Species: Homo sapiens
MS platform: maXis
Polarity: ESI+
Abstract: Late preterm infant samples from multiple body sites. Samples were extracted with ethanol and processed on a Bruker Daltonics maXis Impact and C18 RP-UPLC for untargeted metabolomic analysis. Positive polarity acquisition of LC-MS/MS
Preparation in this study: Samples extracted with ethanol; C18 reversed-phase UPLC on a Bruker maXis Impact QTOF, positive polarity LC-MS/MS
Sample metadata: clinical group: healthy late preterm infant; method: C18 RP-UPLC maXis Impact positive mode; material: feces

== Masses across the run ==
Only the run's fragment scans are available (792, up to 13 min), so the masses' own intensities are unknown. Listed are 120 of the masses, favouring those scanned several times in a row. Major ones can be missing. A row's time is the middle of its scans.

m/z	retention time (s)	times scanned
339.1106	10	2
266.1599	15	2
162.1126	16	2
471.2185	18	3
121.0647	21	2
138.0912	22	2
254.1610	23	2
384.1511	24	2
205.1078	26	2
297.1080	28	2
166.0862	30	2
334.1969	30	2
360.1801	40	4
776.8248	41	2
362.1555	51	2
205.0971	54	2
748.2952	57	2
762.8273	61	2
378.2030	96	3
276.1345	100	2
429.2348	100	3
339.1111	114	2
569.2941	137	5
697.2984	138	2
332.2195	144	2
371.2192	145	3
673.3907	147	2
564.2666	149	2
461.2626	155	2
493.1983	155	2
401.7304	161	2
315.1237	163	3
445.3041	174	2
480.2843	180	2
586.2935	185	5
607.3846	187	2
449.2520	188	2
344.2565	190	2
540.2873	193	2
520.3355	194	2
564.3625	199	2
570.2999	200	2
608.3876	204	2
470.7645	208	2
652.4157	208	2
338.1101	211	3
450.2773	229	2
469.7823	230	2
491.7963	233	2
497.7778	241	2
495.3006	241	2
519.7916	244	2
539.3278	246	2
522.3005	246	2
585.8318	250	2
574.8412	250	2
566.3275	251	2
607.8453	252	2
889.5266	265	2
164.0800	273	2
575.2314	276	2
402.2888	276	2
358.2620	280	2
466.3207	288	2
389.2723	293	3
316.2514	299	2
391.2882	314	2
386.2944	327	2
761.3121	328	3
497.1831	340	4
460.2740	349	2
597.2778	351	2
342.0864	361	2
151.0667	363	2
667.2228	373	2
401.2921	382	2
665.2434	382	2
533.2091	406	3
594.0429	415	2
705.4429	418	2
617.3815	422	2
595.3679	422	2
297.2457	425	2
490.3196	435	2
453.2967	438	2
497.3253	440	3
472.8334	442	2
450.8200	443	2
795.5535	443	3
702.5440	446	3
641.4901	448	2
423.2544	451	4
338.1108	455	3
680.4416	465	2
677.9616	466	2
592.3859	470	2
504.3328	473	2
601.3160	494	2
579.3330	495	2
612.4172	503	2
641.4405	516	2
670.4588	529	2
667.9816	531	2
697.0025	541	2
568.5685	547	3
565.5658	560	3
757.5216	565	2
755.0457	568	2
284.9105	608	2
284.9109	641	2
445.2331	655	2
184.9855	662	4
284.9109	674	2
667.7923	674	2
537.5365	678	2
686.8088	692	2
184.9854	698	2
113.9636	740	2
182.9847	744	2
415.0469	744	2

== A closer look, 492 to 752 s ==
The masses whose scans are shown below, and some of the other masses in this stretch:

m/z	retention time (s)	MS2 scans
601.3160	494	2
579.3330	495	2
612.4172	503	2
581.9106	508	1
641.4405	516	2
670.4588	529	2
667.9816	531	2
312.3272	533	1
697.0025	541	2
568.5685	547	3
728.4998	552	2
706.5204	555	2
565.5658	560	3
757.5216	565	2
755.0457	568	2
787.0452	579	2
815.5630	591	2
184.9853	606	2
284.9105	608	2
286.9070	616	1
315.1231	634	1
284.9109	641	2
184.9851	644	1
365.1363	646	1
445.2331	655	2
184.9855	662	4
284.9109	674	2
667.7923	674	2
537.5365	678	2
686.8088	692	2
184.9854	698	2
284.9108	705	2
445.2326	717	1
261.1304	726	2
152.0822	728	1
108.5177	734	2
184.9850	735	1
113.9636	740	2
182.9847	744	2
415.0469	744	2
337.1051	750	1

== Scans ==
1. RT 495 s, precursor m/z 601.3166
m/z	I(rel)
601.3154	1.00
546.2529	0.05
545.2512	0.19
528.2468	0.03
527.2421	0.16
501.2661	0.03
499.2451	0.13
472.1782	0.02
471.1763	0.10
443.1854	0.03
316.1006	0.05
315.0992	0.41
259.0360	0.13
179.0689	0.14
Ion C28H51NaO10P+, likely [M+Na]+ of C28H51O10P; structure open. This scan alone may not settle the call.
Peaks: m/z 179.0689 C8H12NaO3+; m/z 443.1854 C19H33NaO8P+ loss of C9H18O2; m/z 471.1763 C20H33NaO9P+ loss of C8H18O; m/z 527.2421 C24H41NaO9P+ loss of C4H10O; m/z 545.2512 C24H43NaO10P+ loss of C4H8; m/z 601.3154 C28H51NaO10P+ (precursor)

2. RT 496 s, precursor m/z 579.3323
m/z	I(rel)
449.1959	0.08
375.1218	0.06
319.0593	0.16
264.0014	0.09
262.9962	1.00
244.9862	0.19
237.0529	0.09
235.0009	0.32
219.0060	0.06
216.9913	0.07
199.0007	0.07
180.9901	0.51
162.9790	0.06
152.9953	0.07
Appears at about the same time as scan 1, and the two masses fit one molecule, C28H51O10P, as [M+Na]+ there and [M+H]+ here. That would make the ion C28H52O10P+.
Possible structures for C28H51O10P [M+H]+ (probability): CCCCOC(=O)CC(C(=O)OCCCC)P(=O)(OCCCC)C(CC(=O)OCCCC)C(=O)OCCCC (in silico), p=0.13; something else, p=0.87
Peaks: m/z 152.9953 C3H6O5P+; m/z 162.9790 C4H4O5P+; m/z 180.9901 C4H6O6P+; m/z 199.0007 C4H8O7P+; m/z 216.9913 C7H6O6P+; m/z 219.0060 C7H8O6P+; m/z 235.0009 C7H8O7P+; m/z 237.0529 C8H14O6P+; m/z 244.9862 C8H6O7P+; m/z 449.1959 C20H34O9P+ loss of C8H18O

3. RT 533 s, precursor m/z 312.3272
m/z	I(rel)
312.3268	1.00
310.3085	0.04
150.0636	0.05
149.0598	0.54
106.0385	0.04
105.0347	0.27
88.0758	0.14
Ion formula C20H42NO+; adduct and structure open. This scan alone may not settle the call.

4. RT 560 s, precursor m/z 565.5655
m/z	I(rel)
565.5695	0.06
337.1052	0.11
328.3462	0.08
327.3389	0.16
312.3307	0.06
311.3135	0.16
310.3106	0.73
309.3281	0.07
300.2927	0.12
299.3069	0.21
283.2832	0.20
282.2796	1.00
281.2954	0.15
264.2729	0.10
Likely N-[2-(hexadecanoylamino)ethyl]octadecanamide, CCCCCCCCCCCCCCCCCC(=O)NCCNC(=O)CCCCCCCCCCCCCCC or a close isomer (C36H72N2O2, [M+H]+).
Peaks: m/z 264.2729 C18H34N+; m/z 281.2954 C18H37N2+; m/z 282.2796 C18H36NO+; m/z 299.3069 C18H39N2O+; m/z 300.2927 C18H38NO2+; m/z 309.3281 C20H41N2+; m/z 310.3106 C20H40NO+; m/z 312.3307 C20H42NO+; m/z 327.3389 C20H43N2O+; m/z 565.5695 C36H73N2O2+ (precursor)

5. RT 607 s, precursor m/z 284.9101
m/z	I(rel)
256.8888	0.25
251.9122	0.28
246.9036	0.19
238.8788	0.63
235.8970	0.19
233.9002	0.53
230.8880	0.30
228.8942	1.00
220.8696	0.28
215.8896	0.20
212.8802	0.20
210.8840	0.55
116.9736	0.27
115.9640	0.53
Reads as inorganic or metal-containing ion.

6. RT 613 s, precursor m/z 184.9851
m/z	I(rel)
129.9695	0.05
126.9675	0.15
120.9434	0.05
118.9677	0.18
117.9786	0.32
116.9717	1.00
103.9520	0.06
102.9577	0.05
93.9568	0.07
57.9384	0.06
Reads as inorganic or metal-containing ion.

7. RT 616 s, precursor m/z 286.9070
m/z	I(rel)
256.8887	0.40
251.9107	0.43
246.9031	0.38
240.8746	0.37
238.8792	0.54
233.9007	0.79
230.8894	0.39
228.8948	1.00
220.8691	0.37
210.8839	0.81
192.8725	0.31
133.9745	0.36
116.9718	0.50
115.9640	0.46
Reads as inorganic or metal-containing ion.

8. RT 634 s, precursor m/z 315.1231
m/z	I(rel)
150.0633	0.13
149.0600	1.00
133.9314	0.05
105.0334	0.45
Likely Diethylene glycol dibenzoate, O=C(OCCOCCOC(=O)c1ccccc1)c1ccccc1 or a close isomer (C18H18O5, [M+H]+).
Possible structures for C18H18O5 [M+H]+ (probability): Diethylene glycol dibenzoate, O=C(OCCOCCOC(=O)c1ccccc1)c1ccccc1, p=0.45; something else, p=0.55
Peaks: m/z 105.0334 C7H5O+; m/z 149.0600 C9H9O2+ loss of C9H10O3

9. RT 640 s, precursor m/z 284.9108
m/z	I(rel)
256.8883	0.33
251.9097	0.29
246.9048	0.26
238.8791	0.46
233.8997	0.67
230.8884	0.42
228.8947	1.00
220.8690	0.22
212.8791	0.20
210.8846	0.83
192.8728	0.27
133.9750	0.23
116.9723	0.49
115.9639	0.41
Reads as inorganic or metal-containing ion.

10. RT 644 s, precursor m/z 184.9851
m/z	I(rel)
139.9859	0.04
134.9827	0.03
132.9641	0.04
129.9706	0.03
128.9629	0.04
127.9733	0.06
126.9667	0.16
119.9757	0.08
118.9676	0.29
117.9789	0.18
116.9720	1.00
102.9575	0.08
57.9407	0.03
Reads as inorganic or metal-containing ion.

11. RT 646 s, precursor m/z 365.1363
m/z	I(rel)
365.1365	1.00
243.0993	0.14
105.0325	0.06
Tentative composition C20H22NaO5+.
Possible structures for C20H22O5 [M+Na]+ (probability): Di(propylene glycol) dibenzoate, CC(COCC(C)OC(=O)c1ccccc1)OC(=O)c1ccccc1, p=0.29; 2-(2-benzoyloxypropoxy)propyl benzoate, CC(COC(=O)c1ccccc1)OCC(C)OC(=O)c1ccccc1, p=0.09; 3-(3-benzoyloxypropoxy)propyl benzoate, O=C(OCCCOCCCOC(=O)c1ccccc1)c1ccccc1, p=0.06; [2-(benzoyloxymethyl)-2-(hydroxymethyl)butyl] benzoate, CCC(CO)(COC(=O)c1ccccc1)COC(=O)c1ccccc1, p=0.05; something else, p=0.51
Peaks: m/z 243.0993 C13H16NaO3+ loss of C7H6O2; m/z 365.1365 C20H22NaO5+ (precursor)

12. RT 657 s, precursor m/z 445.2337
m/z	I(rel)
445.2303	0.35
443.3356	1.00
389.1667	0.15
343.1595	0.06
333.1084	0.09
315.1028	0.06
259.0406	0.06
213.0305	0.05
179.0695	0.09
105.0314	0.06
Tentative composition C20H39NaO7P+. Much of the strong signal is not assigned to this ion.

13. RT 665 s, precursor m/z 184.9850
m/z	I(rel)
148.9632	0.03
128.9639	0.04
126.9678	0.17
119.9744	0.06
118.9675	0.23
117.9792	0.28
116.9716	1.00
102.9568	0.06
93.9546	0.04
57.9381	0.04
Reads as inorganic or metal-containing ion.

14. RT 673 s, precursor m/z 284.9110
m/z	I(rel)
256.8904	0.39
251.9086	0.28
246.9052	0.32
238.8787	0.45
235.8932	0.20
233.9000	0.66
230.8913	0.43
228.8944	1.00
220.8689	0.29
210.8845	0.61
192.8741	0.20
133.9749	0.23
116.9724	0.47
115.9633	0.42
Reads as inorganic or metal-containing ion.

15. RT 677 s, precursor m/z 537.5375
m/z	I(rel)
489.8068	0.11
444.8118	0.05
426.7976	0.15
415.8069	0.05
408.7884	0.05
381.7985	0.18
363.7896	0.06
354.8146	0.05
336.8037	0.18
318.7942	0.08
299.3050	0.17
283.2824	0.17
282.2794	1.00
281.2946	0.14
Tentatively N-[2-(hexadecanoylamino)ethyl]hexadecanamide, CCCCCCCCCCCCCCCC(=O)NCCNC(=O)CCCCCCCCCCCCCCC or a related isomer (C34H68N2O2, [M+H]+).
Peaks: m/z 281.2946 C18H37N2+; m/z 282.2794 C18H36NO+; m/z 299.3050 C18H39N2O+

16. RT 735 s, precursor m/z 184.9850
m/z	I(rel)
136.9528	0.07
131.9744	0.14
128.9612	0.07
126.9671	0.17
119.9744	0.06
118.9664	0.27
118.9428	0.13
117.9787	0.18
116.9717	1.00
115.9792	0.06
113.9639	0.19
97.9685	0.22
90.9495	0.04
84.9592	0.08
Reads as inorganic or metal-containing ion.

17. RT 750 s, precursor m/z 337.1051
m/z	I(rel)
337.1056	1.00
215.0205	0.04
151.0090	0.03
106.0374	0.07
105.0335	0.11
Tentative composition C18H18NaO5+. This scan alone may not settle the call.

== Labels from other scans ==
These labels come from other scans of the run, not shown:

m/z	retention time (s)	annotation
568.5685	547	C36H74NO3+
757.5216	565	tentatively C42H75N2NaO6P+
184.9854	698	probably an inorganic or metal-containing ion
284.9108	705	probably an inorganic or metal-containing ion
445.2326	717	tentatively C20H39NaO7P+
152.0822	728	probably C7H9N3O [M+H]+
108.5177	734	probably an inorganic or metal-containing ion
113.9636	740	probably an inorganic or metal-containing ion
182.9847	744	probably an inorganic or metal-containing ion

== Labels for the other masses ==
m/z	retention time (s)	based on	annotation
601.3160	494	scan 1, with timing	probably [M+Na]+ of the molecule that gives 579.3330 (C28H51O10P)
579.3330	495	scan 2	probably C28H51O10P [M+H]+
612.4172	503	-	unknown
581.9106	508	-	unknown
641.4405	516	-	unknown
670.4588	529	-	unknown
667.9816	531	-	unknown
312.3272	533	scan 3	probably C20H42NO+
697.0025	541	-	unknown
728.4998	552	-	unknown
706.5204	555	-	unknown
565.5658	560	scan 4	likely N-[2-(hexadecanoylamino)ethyl]octadecanamide or an isomer, C36H72N2O2 [M+H]+, usually a lab contaminant
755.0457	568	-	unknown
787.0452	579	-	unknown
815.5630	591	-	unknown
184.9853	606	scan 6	probably an inorganic or metal-containing ion
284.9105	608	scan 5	probably an inorganic or metal-containing ion
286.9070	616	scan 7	probably an inorganic or metal-containing ion
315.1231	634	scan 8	likely Diethylene glycol dibenzoate or an isomer, C18H18O5 [M+H]+, usually a lab contaminant
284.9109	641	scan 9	probably an inorganic or metal-containing ion
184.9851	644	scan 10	probably an inorganic or metal-containing ion
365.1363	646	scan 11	tentatively C20H22NaO5+
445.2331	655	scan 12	tentatively C20H39NaO7P+ (the spectrum may be mixed)
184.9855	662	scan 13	probably an inorganic or metal-containing ion
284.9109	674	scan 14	probably an inorganic or metal-containing ion
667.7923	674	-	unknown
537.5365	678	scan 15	tentatively N-[2-(hexadecanoylamino)ethyl]hexadecanamide or an isomer, C34H68N2O2 [M+H]+, usually a lab contaminant
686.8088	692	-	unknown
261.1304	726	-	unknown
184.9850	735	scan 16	probably an inorganic or metal-containing ion
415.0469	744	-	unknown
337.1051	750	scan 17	tentatively C18H18NaO5+

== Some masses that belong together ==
- At 495 s, 2 masses probably come from one molecule, C28H51O10P: 579.3330 [M+H]+ and 601.3160 [M+Na]+.